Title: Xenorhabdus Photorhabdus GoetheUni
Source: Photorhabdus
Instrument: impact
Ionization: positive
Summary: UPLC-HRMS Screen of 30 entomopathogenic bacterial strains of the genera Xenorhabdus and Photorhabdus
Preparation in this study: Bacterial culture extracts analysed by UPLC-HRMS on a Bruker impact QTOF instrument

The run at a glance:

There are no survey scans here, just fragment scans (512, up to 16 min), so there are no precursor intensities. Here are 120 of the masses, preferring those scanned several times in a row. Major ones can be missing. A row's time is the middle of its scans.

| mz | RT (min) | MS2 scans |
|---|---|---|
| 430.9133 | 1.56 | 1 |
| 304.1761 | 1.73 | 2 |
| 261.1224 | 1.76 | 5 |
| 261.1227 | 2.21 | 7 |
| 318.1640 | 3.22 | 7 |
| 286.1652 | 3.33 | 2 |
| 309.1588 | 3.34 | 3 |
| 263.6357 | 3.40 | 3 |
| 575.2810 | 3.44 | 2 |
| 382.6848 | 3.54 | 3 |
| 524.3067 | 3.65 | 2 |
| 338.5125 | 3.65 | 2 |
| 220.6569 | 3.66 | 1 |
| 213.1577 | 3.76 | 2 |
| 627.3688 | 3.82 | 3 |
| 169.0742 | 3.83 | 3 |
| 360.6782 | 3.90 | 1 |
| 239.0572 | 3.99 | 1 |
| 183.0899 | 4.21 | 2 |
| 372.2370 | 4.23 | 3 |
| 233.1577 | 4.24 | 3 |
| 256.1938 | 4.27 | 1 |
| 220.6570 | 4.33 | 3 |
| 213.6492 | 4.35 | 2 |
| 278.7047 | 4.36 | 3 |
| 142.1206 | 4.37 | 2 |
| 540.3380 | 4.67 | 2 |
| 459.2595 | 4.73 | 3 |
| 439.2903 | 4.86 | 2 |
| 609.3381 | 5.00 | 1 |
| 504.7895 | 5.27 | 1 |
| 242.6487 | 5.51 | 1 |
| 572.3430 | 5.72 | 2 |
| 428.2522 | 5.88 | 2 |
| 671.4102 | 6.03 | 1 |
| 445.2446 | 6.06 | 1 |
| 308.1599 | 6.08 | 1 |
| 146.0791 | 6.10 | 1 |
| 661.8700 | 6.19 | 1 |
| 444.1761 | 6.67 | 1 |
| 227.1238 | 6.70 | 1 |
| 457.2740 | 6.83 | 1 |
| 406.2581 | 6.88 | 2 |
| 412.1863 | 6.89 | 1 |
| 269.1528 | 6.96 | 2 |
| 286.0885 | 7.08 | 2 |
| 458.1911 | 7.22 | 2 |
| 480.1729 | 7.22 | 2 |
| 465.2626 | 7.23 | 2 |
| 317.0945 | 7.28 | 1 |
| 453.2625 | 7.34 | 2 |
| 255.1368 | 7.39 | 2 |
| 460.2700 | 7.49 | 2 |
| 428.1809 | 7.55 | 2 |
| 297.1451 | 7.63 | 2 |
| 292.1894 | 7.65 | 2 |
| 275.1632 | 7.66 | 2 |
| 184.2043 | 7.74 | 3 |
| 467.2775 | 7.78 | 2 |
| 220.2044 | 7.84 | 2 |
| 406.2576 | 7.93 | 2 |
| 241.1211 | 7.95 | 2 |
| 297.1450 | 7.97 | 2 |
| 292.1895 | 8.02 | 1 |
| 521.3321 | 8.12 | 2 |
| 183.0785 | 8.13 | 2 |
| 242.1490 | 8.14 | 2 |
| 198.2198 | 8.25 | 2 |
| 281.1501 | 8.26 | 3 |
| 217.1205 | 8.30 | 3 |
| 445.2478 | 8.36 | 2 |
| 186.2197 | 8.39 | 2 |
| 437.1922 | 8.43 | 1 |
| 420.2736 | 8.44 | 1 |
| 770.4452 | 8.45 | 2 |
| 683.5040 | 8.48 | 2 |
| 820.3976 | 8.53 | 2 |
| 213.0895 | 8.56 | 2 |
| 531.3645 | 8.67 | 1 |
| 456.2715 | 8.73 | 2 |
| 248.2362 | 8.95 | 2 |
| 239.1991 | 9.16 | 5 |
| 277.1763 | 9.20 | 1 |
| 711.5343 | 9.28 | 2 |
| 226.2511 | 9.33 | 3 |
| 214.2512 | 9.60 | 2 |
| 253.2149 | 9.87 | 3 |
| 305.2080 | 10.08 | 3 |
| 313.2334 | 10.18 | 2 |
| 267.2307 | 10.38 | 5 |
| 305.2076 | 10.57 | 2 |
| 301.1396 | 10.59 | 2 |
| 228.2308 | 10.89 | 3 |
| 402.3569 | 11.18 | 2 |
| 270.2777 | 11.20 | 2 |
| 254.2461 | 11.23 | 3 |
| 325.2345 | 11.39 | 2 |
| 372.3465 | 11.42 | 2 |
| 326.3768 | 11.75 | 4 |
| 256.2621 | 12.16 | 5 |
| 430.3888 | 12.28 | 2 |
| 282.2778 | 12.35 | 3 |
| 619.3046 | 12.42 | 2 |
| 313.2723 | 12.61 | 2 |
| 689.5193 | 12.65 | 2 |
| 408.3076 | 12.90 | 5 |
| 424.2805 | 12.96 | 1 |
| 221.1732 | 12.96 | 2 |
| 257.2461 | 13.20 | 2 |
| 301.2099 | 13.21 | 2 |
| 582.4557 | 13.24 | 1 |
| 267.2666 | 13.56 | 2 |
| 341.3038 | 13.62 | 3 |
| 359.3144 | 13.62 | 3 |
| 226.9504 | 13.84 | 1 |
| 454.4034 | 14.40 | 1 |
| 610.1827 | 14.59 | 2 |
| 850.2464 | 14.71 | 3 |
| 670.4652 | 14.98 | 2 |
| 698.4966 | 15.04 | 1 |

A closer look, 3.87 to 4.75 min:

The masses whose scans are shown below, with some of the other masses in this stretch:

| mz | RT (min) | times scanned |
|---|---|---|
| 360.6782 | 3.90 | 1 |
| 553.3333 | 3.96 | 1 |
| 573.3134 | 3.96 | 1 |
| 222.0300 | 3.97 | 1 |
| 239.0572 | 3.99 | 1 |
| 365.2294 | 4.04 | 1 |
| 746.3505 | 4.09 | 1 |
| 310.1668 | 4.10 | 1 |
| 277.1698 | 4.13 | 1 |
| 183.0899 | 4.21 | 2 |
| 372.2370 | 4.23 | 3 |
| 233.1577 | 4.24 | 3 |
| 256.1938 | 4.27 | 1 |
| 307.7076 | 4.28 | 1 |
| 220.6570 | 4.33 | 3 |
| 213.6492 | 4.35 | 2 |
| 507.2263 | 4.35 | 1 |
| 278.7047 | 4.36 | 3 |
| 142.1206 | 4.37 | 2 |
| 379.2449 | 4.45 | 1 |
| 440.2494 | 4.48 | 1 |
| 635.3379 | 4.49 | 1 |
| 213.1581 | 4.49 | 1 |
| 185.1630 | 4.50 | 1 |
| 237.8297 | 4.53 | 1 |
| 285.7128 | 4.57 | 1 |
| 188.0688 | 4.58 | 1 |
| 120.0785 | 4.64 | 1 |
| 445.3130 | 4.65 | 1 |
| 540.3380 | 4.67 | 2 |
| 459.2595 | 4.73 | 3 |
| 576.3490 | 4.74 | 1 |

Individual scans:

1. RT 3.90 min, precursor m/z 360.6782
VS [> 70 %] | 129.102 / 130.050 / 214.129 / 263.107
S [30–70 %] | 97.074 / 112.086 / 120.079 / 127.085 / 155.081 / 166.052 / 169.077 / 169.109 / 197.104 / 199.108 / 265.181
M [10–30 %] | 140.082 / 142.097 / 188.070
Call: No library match. Formula: undetermined.

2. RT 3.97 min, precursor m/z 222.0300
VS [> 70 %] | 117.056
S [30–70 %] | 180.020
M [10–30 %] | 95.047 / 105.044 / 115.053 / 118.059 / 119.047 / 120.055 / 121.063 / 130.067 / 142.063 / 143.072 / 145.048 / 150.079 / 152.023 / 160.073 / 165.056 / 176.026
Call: Best ion formula, uncertain: C11H9ClNO2+. Confidence 0.54.
Peak formulas, by exact mass: 95.047 C6H7O+; 115.053 C9H7+; 119.047 C8H7O+; 121.063 C8H9O+; 142.063 C10H8N+; 152.023 C8H7ClN+; 176.026 C10H7ClN+; 180.020 C9H7ClNO+

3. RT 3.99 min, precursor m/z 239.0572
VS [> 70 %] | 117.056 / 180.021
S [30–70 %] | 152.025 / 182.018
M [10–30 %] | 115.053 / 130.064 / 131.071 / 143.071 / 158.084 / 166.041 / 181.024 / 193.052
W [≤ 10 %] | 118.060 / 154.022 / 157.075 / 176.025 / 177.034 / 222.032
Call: Ion C11H12ClN2O2+, likely [M+H]+ of C11H11ClN2O2; structure open. Confidence 1.00.
Peak formulas, by exact mass: 115.053 C9H7+; 130.064 C9H8N+; 152.025 C8H7ClN+; 157.075 C10H9N2+; 166.041 C9H9ClN+; 176.025 C10H7ClN+; 180.021 C9H7ClNO+; 193.052 C10H10ClN2+
Possible structures for C11H11ClN2O2 [M+H]+ (probability): NC(Cc1c[nH]c2cc(Cl)ccc12)C(=O)O, p=0.13; NC(Cc1c[nH]c2c(Cl)cccc12)C(=O)O, p=0.11; 2-amino-3-(4-chloro-1H-indol-3-yl)propanoic acid, NC(Cc1c[nH]c2cccc(Cl)c12)C(=O)O, p=0.05; not listed, p=0.71

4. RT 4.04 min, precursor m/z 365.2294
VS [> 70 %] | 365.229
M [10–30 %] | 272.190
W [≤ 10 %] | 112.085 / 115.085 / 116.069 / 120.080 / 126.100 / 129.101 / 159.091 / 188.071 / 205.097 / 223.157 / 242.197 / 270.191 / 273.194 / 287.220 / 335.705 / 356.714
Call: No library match. Formula: undetermined.

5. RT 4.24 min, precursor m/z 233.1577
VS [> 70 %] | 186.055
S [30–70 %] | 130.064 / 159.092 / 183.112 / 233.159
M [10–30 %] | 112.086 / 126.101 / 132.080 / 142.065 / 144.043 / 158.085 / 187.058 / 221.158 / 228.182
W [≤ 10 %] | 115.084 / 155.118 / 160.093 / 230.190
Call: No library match. Formula: undetermined. By mass alone: 115.084 C5H11N2O+.

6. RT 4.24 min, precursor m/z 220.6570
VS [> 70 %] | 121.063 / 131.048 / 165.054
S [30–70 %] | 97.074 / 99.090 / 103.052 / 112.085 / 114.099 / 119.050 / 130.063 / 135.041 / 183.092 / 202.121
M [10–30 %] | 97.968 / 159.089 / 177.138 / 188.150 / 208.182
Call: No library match. Formula: undetermined.

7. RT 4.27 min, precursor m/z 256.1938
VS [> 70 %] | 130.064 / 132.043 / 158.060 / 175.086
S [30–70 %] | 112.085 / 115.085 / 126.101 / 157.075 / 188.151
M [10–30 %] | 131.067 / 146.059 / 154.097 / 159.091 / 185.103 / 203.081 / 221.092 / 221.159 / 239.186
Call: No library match. Formula: undetermined.

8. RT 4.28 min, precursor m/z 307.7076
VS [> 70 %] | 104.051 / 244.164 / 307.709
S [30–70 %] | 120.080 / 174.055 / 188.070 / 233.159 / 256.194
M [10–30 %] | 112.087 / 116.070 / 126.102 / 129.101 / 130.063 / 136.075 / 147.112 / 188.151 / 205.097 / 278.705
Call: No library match. Formula: undetermined.

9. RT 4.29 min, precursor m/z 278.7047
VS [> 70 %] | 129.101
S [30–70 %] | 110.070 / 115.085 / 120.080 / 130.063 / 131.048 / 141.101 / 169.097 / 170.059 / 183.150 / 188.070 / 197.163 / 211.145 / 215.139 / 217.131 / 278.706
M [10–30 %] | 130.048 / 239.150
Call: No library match. Formula: undetermined.

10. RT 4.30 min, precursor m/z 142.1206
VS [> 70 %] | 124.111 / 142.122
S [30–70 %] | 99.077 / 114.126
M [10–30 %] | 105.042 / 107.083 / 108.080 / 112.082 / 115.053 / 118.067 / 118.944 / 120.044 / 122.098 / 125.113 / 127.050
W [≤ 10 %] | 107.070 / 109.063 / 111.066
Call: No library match. Formula: undetermined. Mass differences fit H2O to 124.111, CO to 114.126, H2O + NH3 to 107.083. By mass alone: 114.126 C7H16N+.

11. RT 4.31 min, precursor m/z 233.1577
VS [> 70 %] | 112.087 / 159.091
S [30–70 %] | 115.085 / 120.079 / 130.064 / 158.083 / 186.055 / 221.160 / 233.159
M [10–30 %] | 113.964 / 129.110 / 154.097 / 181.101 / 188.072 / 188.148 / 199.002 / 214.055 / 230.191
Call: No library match. Formula: undetermined. By mass alone: 115.085 C5H11N2O+.

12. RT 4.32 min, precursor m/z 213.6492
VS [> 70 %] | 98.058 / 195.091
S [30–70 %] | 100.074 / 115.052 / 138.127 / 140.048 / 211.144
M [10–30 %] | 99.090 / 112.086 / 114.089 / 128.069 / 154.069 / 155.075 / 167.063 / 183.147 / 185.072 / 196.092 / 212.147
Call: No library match. Formula: undetermined.

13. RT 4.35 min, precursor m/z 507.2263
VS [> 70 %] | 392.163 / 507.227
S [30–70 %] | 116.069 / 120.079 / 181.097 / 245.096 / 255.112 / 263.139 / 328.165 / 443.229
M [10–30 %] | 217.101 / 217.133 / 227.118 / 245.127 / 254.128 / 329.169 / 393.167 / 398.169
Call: Ion C24H35N4O6S+, likely [M+H]+ of C24H34N4O6S; structure open. Confidence 0.95. Class: Polypeptides.
Peak formulas, by exact mass: 116.069 C5H10NO2+; 120.079 C8H10N+; 507.227 C24H35N4O6S+ precursor
Possible structures for C24H34N4O6S [M+H]+ (probability): CS(=O)CCC(N)C(=O)N1CCCC1C(=O)NC(Cc1ccccc1)C(=O)N1CCCC1C(=O)O (in silico), p=0.11; not listed, p=0.89

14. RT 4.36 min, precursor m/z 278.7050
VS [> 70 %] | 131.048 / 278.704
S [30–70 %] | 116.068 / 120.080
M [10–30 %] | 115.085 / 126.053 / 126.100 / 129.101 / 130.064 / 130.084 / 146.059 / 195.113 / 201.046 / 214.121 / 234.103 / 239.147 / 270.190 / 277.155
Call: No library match. Formula: undetermined.

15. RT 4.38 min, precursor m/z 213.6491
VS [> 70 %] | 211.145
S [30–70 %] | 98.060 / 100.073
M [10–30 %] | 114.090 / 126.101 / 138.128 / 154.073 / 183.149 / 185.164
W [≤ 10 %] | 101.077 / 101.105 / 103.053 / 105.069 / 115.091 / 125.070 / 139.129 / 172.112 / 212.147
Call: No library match. Formula: undetermined.

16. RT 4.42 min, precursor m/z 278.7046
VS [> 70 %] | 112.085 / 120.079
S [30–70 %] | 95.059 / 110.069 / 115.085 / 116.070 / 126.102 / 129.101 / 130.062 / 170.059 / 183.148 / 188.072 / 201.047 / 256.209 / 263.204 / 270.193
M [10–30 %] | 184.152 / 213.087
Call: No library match. Formula: undetermined.

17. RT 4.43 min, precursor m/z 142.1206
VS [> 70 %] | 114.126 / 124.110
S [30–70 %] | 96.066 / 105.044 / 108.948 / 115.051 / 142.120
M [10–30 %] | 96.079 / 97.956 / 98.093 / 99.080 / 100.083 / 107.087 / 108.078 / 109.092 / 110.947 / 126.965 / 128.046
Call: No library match. Formula: undetermined. Mass differences fit H2O to 124.110, CO to 114.126, C2H6O to 96.079. By mass alone: 114.126 C7H16N+.

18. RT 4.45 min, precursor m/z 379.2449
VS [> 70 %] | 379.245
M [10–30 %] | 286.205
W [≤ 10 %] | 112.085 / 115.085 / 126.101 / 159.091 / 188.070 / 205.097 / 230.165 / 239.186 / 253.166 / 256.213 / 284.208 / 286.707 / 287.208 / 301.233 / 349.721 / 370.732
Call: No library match. Formula: undetermined.

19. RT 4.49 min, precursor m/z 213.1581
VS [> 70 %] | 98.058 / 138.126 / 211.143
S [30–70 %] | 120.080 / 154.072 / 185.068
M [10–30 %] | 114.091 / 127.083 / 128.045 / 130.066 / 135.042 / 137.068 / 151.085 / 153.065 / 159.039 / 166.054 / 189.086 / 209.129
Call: Best ion formula, uncertain: C11H21N2O2+. A better scan would help confirm this. Some main peaks are unassigned, so the spectrum may be mixed.

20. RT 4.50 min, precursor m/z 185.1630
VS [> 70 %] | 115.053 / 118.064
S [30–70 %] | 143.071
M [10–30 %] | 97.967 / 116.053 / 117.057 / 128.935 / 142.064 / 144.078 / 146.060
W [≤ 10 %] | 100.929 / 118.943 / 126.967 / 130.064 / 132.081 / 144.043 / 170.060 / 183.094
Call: Best ion formula, uncertain: C10H21N2O+. A better scan would help confirm this. Some main peaks are unassigned, so the spectrum may be mixed.

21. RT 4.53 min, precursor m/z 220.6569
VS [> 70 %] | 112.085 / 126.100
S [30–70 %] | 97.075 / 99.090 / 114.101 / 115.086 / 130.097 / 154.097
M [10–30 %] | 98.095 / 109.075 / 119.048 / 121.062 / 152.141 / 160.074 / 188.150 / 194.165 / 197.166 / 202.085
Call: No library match. Formula: undetermined.

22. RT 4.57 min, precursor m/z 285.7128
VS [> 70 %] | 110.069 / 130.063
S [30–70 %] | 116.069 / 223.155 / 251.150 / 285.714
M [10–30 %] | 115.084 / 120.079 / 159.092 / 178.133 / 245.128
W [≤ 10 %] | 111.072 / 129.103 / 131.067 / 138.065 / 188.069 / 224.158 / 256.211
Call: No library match. Formula: undetermined.

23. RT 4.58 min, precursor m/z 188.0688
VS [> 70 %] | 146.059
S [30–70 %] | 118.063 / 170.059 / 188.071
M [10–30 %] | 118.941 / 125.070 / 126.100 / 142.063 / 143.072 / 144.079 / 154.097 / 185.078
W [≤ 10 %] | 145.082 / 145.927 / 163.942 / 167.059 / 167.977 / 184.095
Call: Composition C11H10NO2+; not identified further. Confidence 0.99.
Peak formulas, by exact mass: 118.063 C8H8N+; 142.063 C10H8N+; 144.079 C10H10N+; 146.059 C9H8NO+; 170.059 C11H8NO+; 188.071 C11H10NO2+ precursor

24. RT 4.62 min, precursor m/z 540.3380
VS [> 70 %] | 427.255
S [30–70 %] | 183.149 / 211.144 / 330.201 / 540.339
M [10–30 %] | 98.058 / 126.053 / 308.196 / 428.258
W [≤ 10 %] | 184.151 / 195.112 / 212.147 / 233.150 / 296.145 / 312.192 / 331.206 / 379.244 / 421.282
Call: Ion C26H46N5O7+, likely [M+H]+ of C26H45N5O7; structure open. Confidence 0.96. Class: Polypeptides.
Peak formulas, by exact mass: 126.053 C6H8NO2+; 183.149 C10H19N2O+; 195.112 C10H15N2O2+; 308.196 C16H26N3O3+; 312.192 C15H26N3O4+; 540.339 C26H46N5O7+ precursor
Possible structures for C26H45N5O7 [M+H]+ (probability): CCC(C)C(N)C(=O)N1CCCC1C(=O)N1CCCC1C(=O)NC(CC(C)C)C(=O)NC(C(=O)O)C(C)O, p=0.46; CCC(C)C(N)C(=O)N1CCCC1C(=O)N1CCCC1C(=O)NC(C(=O)NC(C(=O)O)C(C)O)C(C)CC (in silico), p=0.04; CC(C)CC(N)C(=O)N1CCCC1C(=O)N1CCCC1C(=O)NC(CC(C)C)C(=O)NC(C(=O)O)C(C)O (in silico), p=0.03; not listed, p=0.47

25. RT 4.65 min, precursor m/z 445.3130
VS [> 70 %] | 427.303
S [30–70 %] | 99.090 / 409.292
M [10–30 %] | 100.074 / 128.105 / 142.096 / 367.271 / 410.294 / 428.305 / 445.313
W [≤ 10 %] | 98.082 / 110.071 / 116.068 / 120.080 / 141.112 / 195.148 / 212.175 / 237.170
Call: Best ion formula, uncertain: C20H41N6O5+. Another ion of the same compound would help confirm this. Confidence 0.87.
Peak formulas, by exact mass: 99.090 C5H11N2+; 100.074 C5H10NO+; 110.071 C5H8N3+; 116.068 C5H10NO2+; 120.080 C8H10N+; 128.105 C7H14NO+; 141.112 C6H13N4+; 142.096 C6H12N3O+; 195.148 C11H19N2O+; 212.175 C11H22N3O+; 237.170 C12H21N4O+; 367.271 C19H35N4O3+; 409.292 C20H37N6O3+; 427.303 C20H39N6O4+; 445.313 C20H41N6O5+ precursor

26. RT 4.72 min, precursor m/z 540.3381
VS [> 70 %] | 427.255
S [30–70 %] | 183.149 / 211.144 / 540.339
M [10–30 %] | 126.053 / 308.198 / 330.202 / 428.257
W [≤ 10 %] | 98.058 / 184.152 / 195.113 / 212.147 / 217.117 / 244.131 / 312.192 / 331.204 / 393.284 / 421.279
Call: Ion C26H46N5O7+, likely [M+H]+ of C26H45N5O7; structure open. Confidence 0.95. Class: Polypeptides.
Peak formulas, by exact mass: 126.053 C6H8NO2+; 183.149 C10H19N2O+; 195.113 C10H15N2O2+; 217.117 C9H17N2O4+; 312.192 C15H26N3O4+; 421.279 C22H37N4O4+; 540.339 C26H46N5O7+ precursor
Possible structures for C26H45N5O7 [M+H]+ (probability): CCC(C)C(N)C(=O)N1CCCC1C(=O)N1CCCC1C(=O)NC(CC(C)C)C(=O)NC(C(=O)O)C(C)O, p=0.46; CCC(C)C(N)C(=O)N1CCCC1C(=O)N1CCCC1C(=O)NC(C(=O)NC(C(=O)O)C(C)O)C(C)CC (in silico), p=0.04; CC(C)CC(N)C(=O)N1CCCC1C(=O)N1CCCC1C(=O)NC(CC(C)C)C(=O)NC(C(=O)O)C(C)O (in silico), p=0.03; not listed, p=0.47

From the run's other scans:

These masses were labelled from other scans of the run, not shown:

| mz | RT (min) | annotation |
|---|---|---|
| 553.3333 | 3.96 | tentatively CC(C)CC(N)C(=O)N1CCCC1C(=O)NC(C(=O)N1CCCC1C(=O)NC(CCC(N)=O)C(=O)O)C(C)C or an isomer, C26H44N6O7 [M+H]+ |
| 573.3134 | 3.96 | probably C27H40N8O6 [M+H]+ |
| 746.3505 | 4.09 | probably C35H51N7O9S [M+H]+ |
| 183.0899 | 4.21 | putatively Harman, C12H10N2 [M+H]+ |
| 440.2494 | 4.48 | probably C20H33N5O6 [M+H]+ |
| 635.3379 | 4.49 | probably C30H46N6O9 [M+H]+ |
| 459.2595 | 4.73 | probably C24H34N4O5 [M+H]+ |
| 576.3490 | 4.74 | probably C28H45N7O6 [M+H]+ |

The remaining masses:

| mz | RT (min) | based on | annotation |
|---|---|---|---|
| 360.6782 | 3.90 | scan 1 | not assigned |
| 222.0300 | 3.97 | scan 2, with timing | probably [M+H-NH3]+ of the molecule that gives 239.0572 (C11H11ClN2O2) |
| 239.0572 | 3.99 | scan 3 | probably C11H11ClN2O2 [M+H]+ |
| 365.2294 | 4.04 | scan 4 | not assigned |
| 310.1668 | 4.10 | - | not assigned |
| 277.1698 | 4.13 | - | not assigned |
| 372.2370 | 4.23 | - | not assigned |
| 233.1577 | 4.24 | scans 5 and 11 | not assigned |
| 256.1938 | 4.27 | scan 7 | not assigned |
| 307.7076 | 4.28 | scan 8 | not assigned |
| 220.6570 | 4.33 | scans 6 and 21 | not assigned |
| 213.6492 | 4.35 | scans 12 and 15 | not assigned |
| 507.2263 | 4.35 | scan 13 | probably C24H34N4O6S [M+H]+ |
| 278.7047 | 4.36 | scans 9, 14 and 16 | not assigned |
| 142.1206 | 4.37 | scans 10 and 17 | not assigned |
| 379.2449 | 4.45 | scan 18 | not assigned |
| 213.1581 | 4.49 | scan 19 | tentatively C11H21N2O2+ (the spectrum may be mixed) |
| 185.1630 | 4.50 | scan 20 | tentatively C10H21N2O+ (the spectrum may be mixed) |
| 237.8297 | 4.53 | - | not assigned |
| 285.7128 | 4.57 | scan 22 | not assigned |
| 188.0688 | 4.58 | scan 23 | C11H10NO2+ |
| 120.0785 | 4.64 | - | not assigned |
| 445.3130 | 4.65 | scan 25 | tentatively C20H41N6O5+ |
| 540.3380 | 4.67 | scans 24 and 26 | probably C26H45N5O7 [M+H]+ |

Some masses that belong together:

- At 3.99 min, 2 masses probably come from one molecule, C11H11ClN2O2: 239.0572 [M+H]+ and 222.0300 [M+H-NH3]+.